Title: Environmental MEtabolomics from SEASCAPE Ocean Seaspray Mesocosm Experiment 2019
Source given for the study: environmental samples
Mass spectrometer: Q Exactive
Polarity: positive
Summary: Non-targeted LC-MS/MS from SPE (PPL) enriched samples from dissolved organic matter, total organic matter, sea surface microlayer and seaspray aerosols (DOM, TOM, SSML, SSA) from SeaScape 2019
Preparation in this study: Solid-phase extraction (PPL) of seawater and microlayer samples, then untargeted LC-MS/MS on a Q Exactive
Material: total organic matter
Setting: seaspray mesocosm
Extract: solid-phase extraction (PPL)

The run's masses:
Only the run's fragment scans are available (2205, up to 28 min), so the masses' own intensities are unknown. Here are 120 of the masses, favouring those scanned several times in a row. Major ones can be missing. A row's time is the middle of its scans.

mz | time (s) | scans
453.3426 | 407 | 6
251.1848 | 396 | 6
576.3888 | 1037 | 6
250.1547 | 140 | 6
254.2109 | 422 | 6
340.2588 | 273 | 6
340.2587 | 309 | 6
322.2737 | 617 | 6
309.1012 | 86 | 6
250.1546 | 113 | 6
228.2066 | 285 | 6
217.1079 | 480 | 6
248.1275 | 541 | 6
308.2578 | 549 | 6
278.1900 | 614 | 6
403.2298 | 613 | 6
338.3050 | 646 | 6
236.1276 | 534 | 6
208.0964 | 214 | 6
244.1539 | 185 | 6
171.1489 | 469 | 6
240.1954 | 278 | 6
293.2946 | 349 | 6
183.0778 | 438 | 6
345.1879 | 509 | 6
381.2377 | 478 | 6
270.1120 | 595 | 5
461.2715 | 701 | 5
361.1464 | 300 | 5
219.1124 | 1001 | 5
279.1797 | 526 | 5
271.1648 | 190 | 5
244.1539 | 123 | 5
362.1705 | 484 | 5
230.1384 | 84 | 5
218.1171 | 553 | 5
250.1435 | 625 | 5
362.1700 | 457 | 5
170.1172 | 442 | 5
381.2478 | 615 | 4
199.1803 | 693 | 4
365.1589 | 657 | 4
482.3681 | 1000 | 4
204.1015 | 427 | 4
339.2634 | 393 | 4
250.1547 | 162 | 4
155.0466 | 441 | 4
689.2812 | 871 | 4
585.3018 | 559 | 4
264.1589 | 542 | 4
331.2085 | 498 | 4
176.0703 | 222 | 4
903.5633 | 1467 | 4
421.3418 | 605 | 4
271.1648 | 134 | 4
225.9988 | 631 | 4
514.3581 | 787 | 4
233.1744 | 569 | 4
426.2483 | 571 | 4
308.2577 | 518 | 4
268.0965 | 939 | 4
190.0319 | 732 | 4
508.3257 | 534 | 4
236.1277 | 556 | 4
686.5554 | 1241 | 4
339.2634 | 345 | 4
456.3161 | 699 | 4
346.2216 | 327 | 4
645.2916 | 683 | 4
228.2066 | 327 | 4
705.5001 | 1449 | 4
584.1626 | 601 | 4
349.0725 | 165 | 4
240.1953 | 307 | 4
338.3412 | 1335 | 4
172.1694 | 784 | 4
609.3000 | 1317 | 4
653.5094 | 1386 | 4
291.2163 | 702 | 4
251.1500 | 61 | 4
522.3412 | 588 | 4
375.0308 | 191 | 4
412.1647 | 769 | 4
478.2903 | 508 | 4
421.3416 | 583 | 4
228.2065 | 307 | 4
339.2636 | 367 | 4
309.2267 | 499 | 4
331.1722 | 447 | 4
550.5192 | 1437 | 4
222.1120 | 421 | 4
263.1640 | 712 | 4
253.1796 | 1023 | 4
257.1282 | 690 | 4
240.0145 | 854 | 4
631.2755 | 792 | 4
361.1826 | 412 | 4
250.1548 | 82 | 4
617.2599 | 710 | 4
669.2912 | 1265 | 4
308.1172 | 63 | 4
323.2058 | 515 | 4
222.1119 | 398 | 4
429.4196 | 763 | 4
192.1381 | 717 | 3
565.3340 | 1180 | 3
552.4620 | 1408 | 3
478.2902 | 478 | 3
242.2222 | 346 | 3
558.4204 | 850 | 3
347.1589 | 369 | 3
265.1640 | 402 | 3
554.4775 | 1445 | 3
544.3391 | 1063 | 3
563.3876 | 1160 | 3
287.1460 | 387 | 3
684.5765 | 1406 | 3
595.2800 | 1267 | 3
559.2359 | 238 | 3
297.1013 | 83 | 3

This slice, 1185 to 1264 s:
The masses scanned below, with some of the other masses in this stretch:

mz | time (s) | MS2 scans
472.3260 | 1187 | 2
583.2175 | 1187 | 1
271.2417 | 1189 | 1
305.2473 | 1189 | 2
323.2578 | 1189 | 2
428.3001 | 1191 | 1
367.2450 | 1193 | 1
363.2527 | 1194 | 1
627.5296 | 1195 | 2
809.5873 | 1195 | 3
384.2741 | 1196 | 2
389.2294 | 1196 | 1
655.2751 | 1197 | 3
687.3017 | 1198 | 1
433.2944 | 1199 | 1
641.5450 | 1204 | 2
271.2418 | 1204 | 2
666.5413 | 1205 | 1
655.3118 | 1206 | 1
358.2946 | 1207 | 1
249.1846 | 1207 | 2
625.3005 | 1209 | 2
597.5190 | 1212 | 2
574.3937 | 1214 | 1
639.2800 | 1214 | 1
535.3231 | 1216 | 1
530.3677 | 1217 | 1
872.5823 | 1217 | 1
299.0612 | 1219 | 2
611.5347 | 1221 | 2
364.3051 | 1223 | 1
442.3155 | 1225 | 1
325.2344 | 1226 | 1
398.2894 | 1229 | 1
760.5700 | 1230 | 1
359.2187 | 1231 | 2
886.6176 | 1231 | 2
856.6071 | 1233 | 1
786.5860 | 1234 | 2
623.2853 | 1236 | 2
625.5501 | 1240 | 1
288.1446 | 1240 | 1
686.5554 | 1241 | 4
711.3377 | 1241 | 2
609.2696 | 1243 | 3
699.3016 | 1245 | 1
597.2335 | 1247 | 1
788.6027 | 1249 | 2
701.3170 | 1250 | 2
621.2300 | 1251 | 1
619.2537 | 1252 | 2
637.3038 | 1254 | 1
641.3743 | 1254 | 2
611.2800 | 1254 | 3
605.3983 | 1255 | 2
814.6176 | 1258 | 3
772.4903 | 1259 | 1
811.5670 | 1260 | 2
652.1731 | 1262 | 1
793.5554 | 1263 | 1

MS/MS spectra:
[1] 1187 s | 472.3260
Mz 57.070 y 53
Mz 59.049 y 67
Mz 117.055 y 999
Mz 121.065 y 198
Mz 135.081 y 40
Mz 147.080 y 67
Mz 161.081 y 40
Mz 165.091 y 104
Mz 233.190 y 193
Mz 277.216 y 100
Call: C25H46NO7+; most likely C25H42O7 as [M+NH4]+. No structure assigned. (p = 0.97). Likely class: Benzene and substituted derivatives.
Ranked candidates for C25H42O7 [M+NH4]+:
- COC(=O)COCCOCCOCCOCCOc1ccc(C(C)(C)CC(C)(C)C)cc1 (in silico) (0.21)
- CCCCCCCCc1ccc(OCCOCCOCCOCCOCC(=O)OC)cc1 (0.04)
- other (0.75)
Peak assignments:
- 277.216 = C18H29O2+
- 233.190 = C16H25O+
- 165.091 = C10H13O2+
- 161.081 = C7H13O4+
- 147.080 = C10H11O+
- 135.081 = C9H11O+
- 121.065 = C8H9O+
- 117.055 = C5H9O3+
- 59.049 = C3H7O+
- 57.070 = C4H9+

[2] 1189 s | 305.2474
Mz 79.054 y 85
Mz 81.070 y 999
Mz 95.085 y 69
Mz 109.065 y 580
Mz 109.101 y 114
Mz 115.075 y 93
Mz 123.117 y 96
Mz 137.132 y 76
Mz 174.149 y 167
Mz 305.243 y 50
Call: The ion is C20H33O2+. (p = 1.00).
Peak assignments:
- 137.132 = C10H17+
- 123.117 = C9H15+
- 115.075 = C6H11O2+
- 109.101 = C8H13+
- 109.065 = C7H9O+
- 95.085 = C7H11+
- 81.070 = C6H9+
- 79.054 = C6H7+

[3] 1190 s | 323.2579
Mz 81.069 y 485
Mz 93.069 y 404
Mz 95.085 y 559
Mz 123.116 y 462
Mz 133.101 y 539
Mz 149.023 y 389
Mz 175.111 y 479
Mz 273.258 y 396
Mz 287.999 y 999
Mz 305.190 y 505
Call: Best ion formula, uncertain: C20H35O3+. (p = 0.70).
Ranked candidates for C20H34O3 [M+H]+:
- Cyclooctatin, CC(C)C1CCC2(C)CC3C(CO)CC(O)C3C(C)(O)CC=C12 (0.11)
- CC1(C)C(O)CCC2(C)C3CCC4CC3(CCC12)CC4(O)CO (0.08)
- CC1(C)CCCC2(C)C1CCC1(CO)C(O)CC(CO)=CCC21 (0.08)
- other (0.73)
Peak assignments:
- 175.111 = C12H15O+
- 133.101 = C10H13+
- 123.116 = C9H15+
- 95.085 = C7H11+
- 93.069 = C7H9+
- 81.069 = C6H9+

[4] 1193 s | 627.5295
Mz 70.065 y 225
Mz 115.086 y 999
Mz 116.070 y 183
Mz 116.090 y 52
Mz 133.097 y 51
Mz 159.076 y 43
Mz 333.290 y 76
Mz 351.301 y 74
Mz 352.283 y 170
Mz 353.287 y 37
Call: C36H71N2O6+; most likely C36H70N2O6 as [M+H]+. No structure assigned. (p = 0.91). Likely class: Carboxylic acids and derivatives.
Peak assignments:
- 352.283 = C21H38NO3+
- 351.301 = C21H39N2O2+
- 333.290 = C21H37N2O+
- 159.076 = C6H11N2O3+
- 133.097 = C5H13N2O2+
- 116.070 = C5H10NO2+
- 115.086 = C5H11N2O+
- 70.065 = C4H8N+

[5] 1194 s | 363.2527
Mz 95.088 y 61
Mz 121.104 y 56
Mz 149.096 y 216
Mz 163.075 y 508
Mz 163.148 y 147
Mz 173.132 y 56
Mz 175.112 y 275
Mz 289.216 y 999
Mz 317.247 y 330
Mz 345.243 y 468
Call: The ion is C22H35O4+. (p = 1.00).
Peak assignments:
- 345.243 = C22H33O3+ (H2O lost)
- 317.247 = C21H33O2+ (CH2O2 lost)
- 289.216 = C19H29O2+ (C3H6O2 lost)
- 175.112 = C12H15O+
- 173.132 = C13H17+
- 163.148 = C12H19+
- 163.075 = C10H11O2+
- 149.096 = C10H13O+

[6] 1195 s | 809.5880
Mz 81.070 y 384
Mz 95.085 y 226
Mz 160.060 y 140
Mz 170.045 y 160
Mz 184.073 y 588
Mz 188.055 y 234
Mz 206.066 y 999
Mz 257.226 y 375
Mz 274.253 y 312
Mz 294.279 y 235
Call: Fragments with one fitting formula: 170.045 C7H8NO4+, 160.060 C6H10NO4+, 95.085 C7H11+, 81.070 C6H9+.

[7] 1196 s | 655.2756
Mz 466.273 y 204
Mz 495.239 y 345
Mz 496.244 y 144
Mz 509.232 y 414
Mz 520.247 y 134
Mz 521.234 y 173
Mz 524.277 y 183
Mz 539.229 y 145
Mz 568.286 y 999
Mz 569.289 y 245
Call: Best ion formula, uncertain: C36H39N4O8+. This scan alone may not settle the call. (p = 0.72).
Peak assignments:
- 539.229 = C31H31N4O5+
- 521.234 = C35H29N4O+
- 520.247 = C34H34NO4+
- 466.273 = C32H36NO2+

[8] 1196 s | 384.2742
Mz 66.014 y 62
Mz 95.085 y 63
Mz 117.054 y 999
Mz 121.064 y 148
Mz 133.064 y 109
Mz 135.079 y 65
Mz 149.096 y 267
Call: C21H38NO5+; most likely C21H34O5 as [M+NH4]+. No structure assigned. (p = 0.93).
Ranked candidates for C21H34O5 [M+NH4]+:
- COC(=O)COCCOCCOc1ccc(C(C)(C)CC(C)(C)C)cc1 (in silico) (0.17)
- other (0.83)
Peak assignments:
- 149.096 = C10H13O+
- 135.079 = C9H11O+
- 133.064 = C9H9O+
- 121.064 = C8H9O+
- 117.054 = C5H9O3+
- 95.085 = C7H11+

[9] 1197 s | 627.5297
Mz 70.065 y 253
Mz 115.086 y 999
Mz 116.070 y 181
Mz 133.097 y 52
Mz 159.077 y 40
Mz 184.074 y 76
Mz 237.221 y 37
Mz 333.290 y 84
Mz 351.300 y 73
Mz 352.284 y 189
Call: C36H71N2O6+; most likely C36H70N2O6 as [M+H]+. No structure assigned. (p = 0.91). Likely class: Carboxylic acids and derivatives.
Peak assignments:
- 352.284 = C21H38NO3+
- 351.300 = C21H39N2O2+
- 333.290 = C21H37N2O+
- 133.097 = C5H13N2O2+
- 116.070 = C5H10NO2+
- 115.086 = C5H11N2O+
- 70.065 = C4H8N+

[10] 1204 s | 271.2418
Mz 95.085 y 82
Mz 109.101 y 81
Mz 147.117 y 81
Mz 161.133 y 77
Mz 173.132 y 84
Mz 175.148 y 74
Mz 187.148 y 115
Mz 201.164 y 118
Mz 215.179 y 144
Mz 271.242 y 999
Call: The ion is C20H31+. (p = 1.00).
Peak assignments:
- 271.242 = C20H31+ precursor
- 215.179 = C16H23+ (C4H8 lost)
- 201.164 = C15H21+ (C5H10 lost)
- 187.148 = C14H19+ (C6H12 lost)
- 175.148 = C13H19+ (C7H12 lost)
- 173.132 = C13H17+ (C7H14 lost)
- 161.133 = C12H17+
- 147.117 = C11H15+
- 109.101 = C8H13+
- 95.085 = C7H11+

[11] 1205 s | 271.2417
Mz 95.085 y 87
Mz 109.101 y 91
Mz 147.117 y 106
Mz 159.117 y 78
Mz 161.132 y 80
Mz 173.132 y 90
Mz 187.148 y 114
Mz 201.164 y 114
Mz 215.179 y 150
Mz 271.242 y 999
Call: The ion is C20H31+. (p = 1.00).
Peak assignments:
- 271.242 = C20H31+ precursor
- 215.179 = C16H23+ (C4H8 lost)
- 201.164 = C15H21+ (C5H10 lost)
- 187.148 = C14H19+ (C6H12 lost)
- 173.132 = C13H17+ (C7H14 lost)
- 161.132 = C12H17+
- 159.117 = C12H15+
- 147.117 = C11H15+
- 109.101 = C8H13+
- 95.085 = C7H11+

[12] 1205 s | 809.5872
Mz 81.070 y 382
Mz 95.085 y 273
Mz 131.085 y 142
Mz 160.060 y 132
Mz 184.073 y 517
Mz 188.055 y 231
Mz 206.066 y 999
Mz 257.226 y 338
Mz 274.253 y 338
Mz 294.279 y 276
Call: Fragments with one fitting formula: 160.060 C6H10NO4+, 131.085 C10H11+, 95.085 C7H11+, 81.070 C6H9+.

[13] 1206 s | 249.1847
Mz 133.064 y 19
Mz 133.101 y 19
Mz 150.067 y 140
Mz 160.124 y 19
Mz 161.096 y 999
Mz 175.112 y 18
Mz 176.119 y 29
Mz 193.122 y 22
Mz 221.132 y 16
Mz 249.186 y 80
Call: The ion is C16H25O2+. (p = 0.96).
Peak assignments:
- 249.186 = C16H25O2+ precursor
- 161.096 = C11H13O+ (C5H12O lost)
- 150.067 = C9H10O2+•

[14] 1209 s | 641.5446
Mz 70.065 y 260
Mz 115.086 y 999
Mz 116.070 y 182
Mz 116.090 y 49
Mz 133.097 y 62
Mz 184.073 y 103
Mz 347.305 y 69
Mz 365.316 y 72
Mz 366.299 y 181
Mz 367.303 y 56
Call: C37H73N2O6+; most likely C37H72N2O6 as [M+H]+. No structure assigned. (p = 0.90). Likely class: Carboxylic acids and derivatives.
Ranked candidates for C37H72N2O6 [M+H]+:
- CC(C)CCCCCCCCCCCC(CC(=O)NC(CCCN)C(=O)O)OC(=O)CC(O)CCCCCCCCCC(C)C (in silico) (0.12)
- CC(C)CCCCCCCCCCCC(O)CC(=O)NC(CCCN)C(=O)OC(CCCCCCCCCC(C)C)CC(=O)O (in silico) (0.04)
- other (0.84)
Peak assignments:
- 366.299 = C22H40NO3+
- 365.316 = C22H41N2O2+
- 347.305 = C22H39N2O+
- 133.097 = C5H13N2O2+
- 116.070 = C5H10NO2+
- 115.086 = C5H11N2O+
- 70.065 = C4H8N+

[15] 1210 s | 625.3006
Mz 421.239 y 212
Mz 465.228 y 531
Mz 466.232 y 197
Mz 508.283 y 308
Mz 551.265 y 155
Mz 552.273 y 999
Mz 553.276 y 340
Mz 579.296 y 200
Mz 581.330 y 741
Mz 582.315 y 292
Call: C36H41N4O6+; most likely C36H40N4O6 as [M+H]+. No structure assigned. (p = 0.80). Likely class: Tetrapyrroles and derivatives.
Ranked candidates for C36H40N4O6 [M+H]+:
- C=CC1=C(C)C2=NC1=CC1=NC(=CC3=C(C)C(=C(O)O)C(=N3)C(CC(=O)OCC)=C3NC(=C2)C(C)C3CCC(=O)O)C(CC)=C1C (0.08)
- CCC1=C(C)C2=CC3=C(C=CO)C(C)(O)C(=CC4=NC(=CC5=NC(=CC1=N2)C(C)=C5CCC(=O)OC)C(CCC(=O)OC)=C4C)N3 (0.06)
- other (0.86)
Peak assignments:
- 579.296 = C35H39N4O4+ (CH2O2 lost)
- 552.273 = C35H38NO5+ (CH3N3O lost)
- 551.265 = C33H35N4O4+ (C3H6O2 lost)
- 421.239 = C28H29N4+

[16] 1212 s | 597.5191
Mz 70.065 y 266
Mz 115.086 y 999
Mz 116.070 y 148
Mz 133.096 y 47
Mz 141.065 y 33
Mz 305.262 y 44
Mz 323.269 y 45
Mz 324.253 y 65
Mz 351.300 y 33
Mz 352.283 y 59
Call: C35H69N2O5+; most likely C35H68N2O5 as [M+H]+. No structure assigned. (p = 0.98).
Ranked candidates for C35H68N2O5 [M+H]+:
- CCCCCCCCCCCCCCCC(=O)OC(CCCCCCCCCCC)CC(=O)NC(CCCN)C(=O)O (in silico) (0.17)
- CCCCCCCCCCCCCCCC(=O)OC(CCCCCC)CCCCCCC(=O)NC(CCCN)C(=O)O (0.13)
- other (0.70)
Peak assignments:
- 352.283 = C21H38NO3+
- 324.253 = C19H34NO3+
- 323.269 = C19H35N2O2+
- 133.096 = C5H13N2O2+
- 116.070 = C5H10NO2+
- 115.086 = C5H11N2O+
- 70.065 = C4H8N+

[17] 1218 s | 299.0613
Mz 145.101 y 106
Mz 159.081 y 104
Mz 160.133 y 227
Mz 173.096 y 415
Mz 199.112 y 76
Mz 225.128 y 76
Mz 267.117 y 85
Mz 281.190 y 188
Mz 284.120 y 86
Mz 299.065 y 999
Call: Not annotated.

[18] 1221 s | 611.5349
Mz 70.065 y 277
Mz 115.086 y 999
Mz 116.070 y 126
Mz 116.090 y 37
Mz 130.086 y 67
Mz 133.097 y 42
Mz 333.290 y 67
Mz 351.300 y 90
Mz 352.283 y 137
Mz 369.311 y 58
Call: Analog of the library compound (CCCCCCCCCCCCCCC(=O)OC(CCCCCCC)CCCCCCC(=O)NC(CCCN)C(=O)O); mass difference +14.0157, +CH2. That gives C36H70N2O5 ([M+H]+). The formula is firmer than the structure.
Peak assignments:
- 369.311 = C21H41N2O3+
- 351.300 = C21H39N2O2+
- 333.290 = C21H37N2O+
- 133.097 = C5H13N2O2+
- 130.086 = C6H12NO2+
- 116.070 = C5H10NO2+
- 115.086 = C5H11N2O+
- 70.065 = C4H8N+

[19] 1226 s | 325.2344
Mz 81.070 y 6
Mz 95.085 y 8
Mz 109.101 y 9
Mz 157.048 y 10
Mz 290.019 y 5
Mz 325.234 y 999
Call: The ion is C17H34NaO4+. (p = 0.91).
Ranked candidates for C17H34O4 [M+Na]+:
- 10,17-dihydroxyheptadecanoic acid, O=C(O)CCCCCCCCC(O)CCCCCCCO (0.14)
- methyl 9,16-dihydroxyhexadecanoate, COC(=O)CCCCCCCC(O)CCCCCCCO (0.06)
- other (0.80)
Peak assignments:
- 325.234 = C17H34NaO4+ precursor
- 157.048 = C5H10NaO4+
- 109.101 = C8H13+
- 95.085 = C7H11+
- 81.070 = C6H9+

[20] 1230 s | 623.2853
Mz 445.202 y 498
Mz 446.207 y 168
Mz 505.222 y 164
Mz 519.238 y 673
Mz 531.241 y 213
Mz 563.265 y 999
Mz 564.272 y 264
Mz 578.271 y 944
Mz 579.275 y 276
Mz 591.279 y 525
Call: Best ion formula, uncertain: C36H39N4O6+. (p = 0.58).
Peak assignments:
- 563.265 = C34H35N4O4+ (C2H4O2 lost)
- 531.241 = C35H33NO4+•
- 519.238 = C32H31N4O3+
- 505.222 = C31H29N4O3+

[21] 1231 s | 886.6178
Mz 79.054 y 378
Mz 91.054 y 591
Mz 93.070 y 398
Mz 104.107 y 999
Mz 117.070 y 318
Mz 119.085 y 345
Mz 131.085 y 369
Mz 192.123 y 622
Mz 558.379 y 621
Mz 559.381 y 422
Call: Best ion formula, uncertain: C55H84NO8+.
Peak assignments:
- 558.379 = C33H52NO6+
- 192.123 = C8H18NO4+
- 131.085 = C10H11+
- 119.085 = C9H11+
- 117.070 = C9H9+
- 104.107 = C5H14NO+
- 93.070 = C7H9+
- 91.054 = C7H7+
- 79.054 = C6H7+

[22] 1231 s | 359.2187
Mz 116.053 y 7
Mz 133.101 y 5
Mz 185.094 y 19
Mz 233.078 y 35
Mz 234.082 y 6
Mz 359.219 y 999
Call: C20H32NaO4+; most likely C20H32O4 as [M+Na]+. No structure assigned. (p = 0.88).
Peak assignments:
- 359.219 = C20H32NaO4+ precursor
- 233.078 = C11H14NaO4+
- 185.094 = C11H14NaO+
- 133.101 = C10H13+

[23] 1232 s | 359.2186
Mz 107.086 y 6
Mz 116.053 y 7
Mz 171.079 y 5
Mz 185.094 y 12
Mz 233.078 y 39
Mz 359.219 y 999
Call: The ion is C20H32NaO4+. (p = 0.93).
Peak assignments:
- 359.219 = C20H32NaO4+ precursor
- 233.078 = C11H14NaO4+
- 185.094 = C11H14NaO+
- 107.086 = C8H11+

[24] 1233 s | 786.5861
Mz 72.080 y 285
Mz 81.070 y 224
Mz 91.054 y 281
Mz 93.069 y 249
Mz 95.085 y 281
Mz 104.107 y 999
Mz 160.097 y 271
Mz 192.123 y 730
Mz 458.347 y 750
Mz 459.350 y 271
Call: Best ion formula, uncertain: C47H80NO8+.
Peak assignments:
- 458.347 = C25H48NO6+
- 192.123 = C8H18NO4+
- 160.097 = C7H14NO3+
- 104.107 = C5H14NO+
- 95.085 = C7H11+
- 93.069 = C7H9+
- 91.054 = C7H7+
- 81.070 = C6H9+
- 72.080 = C4H10N+

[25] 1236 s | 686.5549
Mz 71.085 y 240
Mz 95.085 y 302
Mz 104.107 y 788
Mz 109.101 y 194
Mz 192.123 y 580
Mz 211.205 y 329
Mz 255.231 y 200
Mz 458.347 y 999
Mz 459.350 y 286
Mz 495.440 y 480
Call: The ion is C39H76NO8+. (p = 0.93).
Peak assignments:
- 495.440 = C31H59O4+
- 458.347 = C25H48NO6+
- 255.231 = C16H31O2+
- 211.205 = C14H27O+
- 192.123 = C8H18NO4+
- 109.101 = C8H13+
- 104.107 = C5H14NO+
- 95.085 = C7H11+
- 71.085 = C5H11+

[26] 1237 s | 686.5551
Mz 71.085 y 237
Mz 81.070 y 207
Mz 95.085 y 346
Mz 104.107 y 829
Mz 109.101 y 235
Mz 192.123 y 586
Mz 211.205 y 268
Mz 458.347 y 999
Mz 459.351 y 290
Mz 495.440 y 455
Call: The ion is C39H76NO8+. (p = 0.93).
Peak assignments:
- 495.440 = C31H59O4+
- 458.347 = C25H48NO6+
- 211.205 = C14H27O+
- 192.123 = C8H18NO4+
- 109.101 = C8H13+
- 104.107 = C5H14NO+
- 95.085 = C7H11+
- 81.070 = C6H9+
- 71.085 = C5H11+

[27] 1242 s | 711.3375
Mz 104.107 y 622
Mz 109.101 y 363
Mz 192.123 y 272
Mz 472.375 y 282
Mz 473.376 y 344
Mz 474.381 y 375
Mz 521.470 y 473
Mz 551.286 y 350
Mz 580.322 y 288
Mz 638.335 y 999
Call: Best ion formula, uncertain: C40H47N4O8+. This scan alone may not settle the call. (p = 0.69).
Peak assignments:
- 638.335 = C39H46N2O6+•
- 551.286 = C30H39N4O6+
- 192.123 = C8H18NO4+
- 109.101 = C8H13+
- 104.107 = C5H14NO+

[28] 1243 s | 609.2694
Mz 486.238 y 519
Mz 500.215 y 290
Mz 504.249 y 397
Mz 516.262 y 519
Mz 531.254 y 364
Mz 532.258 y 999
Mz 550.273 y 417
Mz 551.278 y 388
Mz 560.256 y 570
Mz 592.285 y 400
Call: C35H37N4O6+; most likely C35H36N4O6 as [M+H]+. No structure assigned. (p = 0.79). Likely class: Tetrapyrroles and derivatives. This scan alone may not settle the call.
Peak assignments:
- 551.278 = C34H37N3O4+•
- 532.258 = C34H34N3O3+ (CH3NO3 lost)
- 516.262 = C34H34N3O2+ (CH3NO4 lost)
- 504.249 = C29H34N3O5+
- 486.238 = C29H32N3O4+

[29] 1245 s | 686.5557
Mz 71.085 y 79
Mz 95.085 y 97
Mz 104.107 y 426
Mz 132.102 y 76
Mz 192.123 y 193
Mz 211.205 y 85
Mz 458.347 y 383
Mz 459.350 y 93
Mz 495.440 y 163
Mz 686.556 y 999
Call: The ion is C39H76NO8+. (p = 0.93).
Peak assignments:
- 686.556 = C39H76NO8+ precursor
- 495.440 = C31H59O4+
- 458.347 = C25H48NO6+
- 211.205 = C14H27O+
- 192.123 = C8H18NO4+
- 132.102 = C6H14NO2+
- 104.107 = C5H14NO+
- 95.085 = C7H11+
- 71.085 = C5H11+

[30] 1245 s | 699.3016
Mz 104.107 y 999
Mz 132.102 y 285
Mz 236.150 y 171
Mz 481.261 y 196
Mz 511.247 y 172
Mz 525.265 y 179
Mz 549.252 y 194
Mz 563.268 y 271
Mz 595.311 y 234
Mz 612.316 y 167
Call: Fragments with one fitting formula: 132.102 C6H14NO2+, 104.107 C5H14NO+. Commonly read as 104.107 (choline), though other structures fit.

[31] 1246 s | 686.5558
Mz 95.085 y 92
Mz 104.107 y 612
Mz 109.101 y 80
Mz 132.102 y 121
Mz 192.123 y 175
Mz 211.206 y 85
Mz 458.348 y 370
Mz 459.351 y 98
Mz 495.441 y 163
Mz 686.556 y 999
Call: The ion is C39H76NO8+. (p = 0.93).
Peak assignments:
- 686.556 = C39H76NO8+ precursor
- 495.441 = C31H59O4+
- 458.348 = C25H48NO6+
- 211.206 = C14H27O+
- 192.123 = C8H18NO4+
- 132.102 = C6H14NO2+
- 109.101 = C8H13+
- 104.107 = C5H14NO+
- 95.085 = C7H11+

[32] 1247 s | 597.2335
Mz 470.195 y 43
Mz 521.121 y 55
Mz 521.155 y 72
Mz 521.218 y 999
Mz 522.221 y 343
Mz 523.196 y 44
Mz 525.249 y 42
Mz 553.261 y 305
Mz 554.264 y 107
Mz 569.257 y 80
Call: C33H33N4O7+; most likely C33H32N4O7 as [M+H]+. No structure assigned. (p = 0.75). Likely class: Tetrapyrroles and derivatives. This scan alone may not settle the call.
Peak assignments:
- 525.249 = C31H33N4O4+ (C2O3 lost)
- 523.196 = C30H27N4O5+ (C3H6O2 lost)
- 521.218 = C31H29N4O4+ (C2H4O3 lost)
- 470.195 = C29H28NO5+

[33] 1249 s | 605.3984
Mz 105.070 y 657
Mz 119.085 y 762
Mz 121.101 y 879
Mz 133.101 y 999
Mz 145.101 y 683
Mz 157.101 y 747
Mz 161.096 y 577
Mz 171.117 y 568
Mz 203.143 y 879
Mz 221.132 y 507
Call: Best ion formula, uncertain: C42H53O3+. (p = 0.77).
Peak assignments:
- 221.132 = C17H17+
- 203.143 = C14H19O+
- 171.117 = C13H15+
- 161.096 = C11H13O+
- 157.101 = C12H13+
- 145.101 = C11H13+
- 133.101 = C10H13+
- 121.101 = C9H13+
- 119.085 = C9H11+
- 105.070 = C8H9+

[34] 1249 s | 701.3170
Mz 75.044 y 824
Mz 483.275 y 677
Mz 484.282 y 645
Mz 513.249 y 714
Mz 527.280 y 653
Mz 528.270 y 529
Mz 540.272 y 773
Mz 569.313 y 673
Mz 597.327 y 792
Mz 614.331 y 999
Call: Fragments with one fitting formula: 75.044 C3H7O2+.

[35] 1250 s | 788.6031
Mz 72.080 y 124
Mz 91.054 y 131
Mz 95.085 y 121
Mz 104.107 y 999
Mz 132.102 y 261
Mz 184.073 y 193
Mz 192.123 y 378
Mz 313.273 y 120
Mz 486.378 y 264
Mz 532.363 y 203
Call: Fragments with one fitting formula: 132.102 C6H14NO2+, 104.107 C5H14NO+, 95.085 C7H11+, 91.054 C7H7+, 72.080 C4H10N+. Commonly read as 104.107 (choline), though other structures fit.

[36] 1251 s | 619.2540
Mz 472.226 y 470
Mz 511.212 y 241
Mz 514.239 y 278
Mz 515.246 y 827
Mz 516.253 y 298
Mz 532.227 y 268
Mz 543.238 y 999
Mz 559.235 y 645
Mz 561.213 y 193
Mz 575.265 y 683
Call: Losses from the precursor: CO2 to 575.265. Formula candidates: C36H35N4O6+ 0.08.

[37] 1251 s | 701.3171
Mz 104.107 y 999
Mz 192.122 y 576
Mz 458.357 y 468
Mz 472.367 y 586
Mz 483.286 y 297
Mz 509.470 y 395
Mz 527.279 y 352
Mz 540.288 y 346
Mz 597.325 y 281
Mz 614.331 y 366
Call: Fragments with one fitting formula: 104.107 C5H14NO+. Commonly read as 104.107 (choline), though other structures fit.

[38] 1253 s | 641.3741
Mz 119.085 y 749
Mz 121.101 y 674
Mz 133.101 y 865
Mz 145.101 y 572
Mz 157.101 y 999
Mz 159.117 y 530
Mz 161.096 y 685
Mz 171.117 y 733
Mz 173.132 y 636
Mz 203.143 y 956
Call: Formula candidates: C30H57O14+ 0.86. Top candidate: [M+H]+ of C30H56O14. If C30H57O14+: assigned ions: 203.143 C14H19O+, 173.132 C13H17+, 171.117 C13H15+, 161.096 C11H13O+, 159.117 C12H15+, 157.101 C12H13+, 145.101 C11H13+, 133.101 C10H13+, 121.101 C9H13+, 119.085 C9H11+.

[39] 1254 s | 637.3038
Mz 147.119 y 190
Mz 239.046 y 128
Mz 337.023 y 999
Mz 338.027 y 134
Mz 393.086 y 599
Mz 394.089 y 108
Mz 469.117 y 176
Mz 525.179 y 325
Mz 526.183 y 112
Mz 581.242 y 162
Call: Best ion formula, uncertain: C33H51O8P2+. (p = 0.58).
Ranked candidates for C33H50O8P2 [M+H]+:
- CC(C)(C)c1ccc(OP2(=O)OCC3(CO2)COP(=O)(Oc2ccc(C(C)(C)C)cc2C(C)(C)C)OC3)c(C(C)(C)C)c1 (0.47)
- other (0.53)
Peak assignments:
- 581.242 = C29H43O8P2+ (C4H8 lost)
- 525.179 = C25H35O8P2+
- 469.117 = C21H27O8P2+
- 393.086 = C15H23O8P2+
- 337.023 = C11H15O8P2+
- 239.046 = C11H12O4P+

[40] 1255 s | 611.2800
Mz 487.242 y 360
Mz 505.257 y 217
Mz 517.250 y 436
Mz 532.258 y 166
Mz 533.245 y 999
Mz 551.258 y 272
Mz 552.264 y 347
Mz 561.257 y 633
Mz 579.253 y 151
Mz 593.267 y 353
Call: Losses from the precursor: CH4O to 579.253, C2H4O2 to 551.258.

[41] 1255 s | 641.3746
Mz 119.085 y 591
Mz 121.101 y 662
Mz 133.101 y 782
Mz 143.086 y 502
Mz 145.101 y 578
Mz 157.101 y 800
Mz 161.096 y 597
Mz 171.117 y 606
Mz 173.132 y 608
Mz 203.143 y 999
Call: Formula candidates: C30H57O14+ 0.61. Top candidate: [M+H]+ of C30H56O14. If C30H57O14+: assigned ions: 203.143 C14H19O+, 173.132 C13H17+, 171.117 C13H15+, 161.096 C11H13O+, 157.101 C12H13+, 145.101 C11H13+, 143.086 C11H11+, 133.101 C10H13+, 121.101 C9H13+, 119.085 C9H11+.

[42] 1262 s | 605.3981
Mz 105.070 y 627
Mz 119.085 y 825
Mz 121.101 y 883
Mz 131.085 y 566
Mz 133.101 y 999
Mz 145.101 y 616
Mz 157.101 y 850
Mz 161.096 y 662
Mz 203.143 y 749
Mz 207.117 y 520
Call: Best ion formula, uncertain: C42H53O3+. (p = 0.77).
Peak assignments:
- 207.117 = C16H15+
- 203.143 = C14H19O+
- 161.096 = C11H13O+
- 157.101 = C12H13+
- 145.101 = C11H13+
- 133.101 = C10H13+
- 131.085 = C10H11+
- 121.101 = C9H13+
- 119.085 = C9H11+
- 105.070 = C8H9+

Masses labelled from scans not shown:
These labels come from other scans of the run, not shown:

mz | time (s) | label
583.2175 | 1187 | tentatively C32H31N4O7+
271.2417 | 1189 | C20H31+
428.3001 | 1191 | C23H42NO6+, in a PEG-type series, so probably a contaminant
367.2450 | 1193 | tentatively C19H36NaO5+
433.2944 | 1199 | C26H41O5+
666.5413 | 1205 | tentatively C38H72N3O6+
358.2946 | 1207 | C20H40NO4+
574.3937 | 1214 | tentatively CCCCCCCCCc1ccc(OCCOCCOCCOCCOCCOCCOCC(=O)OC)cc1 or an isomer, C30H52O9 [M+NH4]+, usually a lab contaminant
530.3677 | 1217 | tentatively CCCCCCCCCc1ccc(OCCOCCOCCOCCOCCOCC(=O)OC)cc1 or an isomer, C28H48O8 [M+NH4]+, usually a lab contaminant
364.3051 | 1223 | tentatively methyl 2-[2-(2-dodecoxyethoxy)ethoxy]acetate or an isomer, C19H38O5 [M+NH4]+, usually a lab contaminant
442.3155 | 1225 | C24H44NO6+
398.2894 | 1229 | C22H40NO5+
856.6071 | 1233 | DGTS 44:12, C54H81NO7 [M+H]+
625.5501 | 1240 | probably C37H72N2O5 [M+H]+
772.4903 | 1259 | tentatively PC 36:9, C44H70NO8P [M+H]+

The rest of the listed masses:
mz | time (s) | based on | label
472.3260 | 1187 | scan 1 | probably C25H42O7 [M+NH4]+, in a PEG-type series, so probably a contaminant
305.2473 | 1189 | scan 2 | C20H33O2+
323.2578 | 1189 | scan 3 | tentatively C20H35O3+
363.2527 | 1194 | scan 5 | C22H35O4+
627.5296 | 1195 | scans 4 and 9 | probably C36H70N2O6 [M+H]+
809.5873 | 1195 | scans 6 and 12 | unlabelled
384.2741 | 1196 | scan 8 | probably C21H34O5 [M+NH4]+, in a PEG-type series, so probably a contaminant
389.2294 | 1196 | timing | probably [M+Na]+ of the molecule that gives 384.2741 (C21H34O5), in a PEG-type series, so probably a contaminant
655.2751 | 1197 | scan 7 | tentatively C36H39N4O8+
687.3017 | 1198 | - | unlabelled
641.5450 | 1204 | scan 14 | probably C37H72N2O6 [M+H]+
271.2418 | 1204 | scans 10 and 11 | C20H31+
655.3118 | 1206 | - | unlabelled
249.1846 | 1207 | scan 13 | C16H25O2+
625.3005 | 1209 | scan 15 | probably C36H40N4O6 [M+H]+
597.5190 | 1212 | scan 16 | probably C35H68N2O5 [M+H]+
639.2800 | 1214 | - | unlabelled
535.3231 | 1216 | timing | probably [M+Na]+ of the molecule that gives 530.3677 (tentatively CCCCCCCCCc1ccc(OCCOCCOCCOCCOCCOCC(=O)OC)cc1 or an isomer), usually a lab contaminant
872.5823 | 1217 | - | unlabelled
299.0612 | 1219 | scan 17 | unlabelled
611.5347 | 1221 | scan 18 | probably C36H70N2O5 [M+H]+
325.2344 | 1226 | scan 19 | C17H34NaO4+
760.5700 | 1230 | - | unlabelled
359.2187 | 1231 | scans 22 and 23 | probably C20H32O4 [M+Na]+
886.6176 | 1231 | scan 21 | tentatively C55H84NO8+
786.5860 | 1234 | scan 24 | tentatively C47H80NO8+
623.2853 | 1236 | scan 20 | tentatively C36H39N4O6+
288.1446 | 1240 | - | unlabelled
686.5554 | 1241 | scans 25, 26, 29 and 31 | C39H76NO8+
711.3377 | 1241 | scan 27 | tentatively C40H47N4O8+
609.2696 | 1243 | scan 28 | probably C35H36N4O6 [M+H]+
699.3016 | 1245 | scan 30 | unlabelled
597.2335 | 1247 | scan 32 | probably C33H32N4O7 [M+H]+
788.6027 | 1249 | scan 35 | unlabelled
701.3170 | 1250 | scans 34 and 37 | unlabelled
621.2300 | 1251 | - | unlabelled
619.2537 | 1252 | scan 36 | unlabelled
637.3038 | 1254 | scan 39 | tentatively C33H51O8P2+
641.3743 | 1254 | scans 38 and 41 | unlabelled
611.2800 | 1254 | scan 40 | unlabelled
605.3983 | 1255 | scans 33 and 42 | tentatively C42H53O3+
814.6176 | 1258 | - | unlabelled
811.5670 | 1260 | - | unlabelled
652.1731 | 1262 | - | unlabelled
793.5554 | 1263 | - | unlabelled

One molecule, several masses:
- At 1196 s, 2 masses probably come from one molecule, C21H34O5, in a PEG-type series, so probably a contaminant: 384.2741 [M+NH4]+ and 389.2294 [M+Na]+.
- At 1217 s, 2 masses probably come from one molecule, tentatively CCCCCCCCCc1ccc(OCCOCCOCCOCCOCCOCC(=O)OC)cc1 or an isomer (C28H48O8), usually a lab contaminant: 530.3677 [M+NH4]+ and 535.3231 [M+Na]+.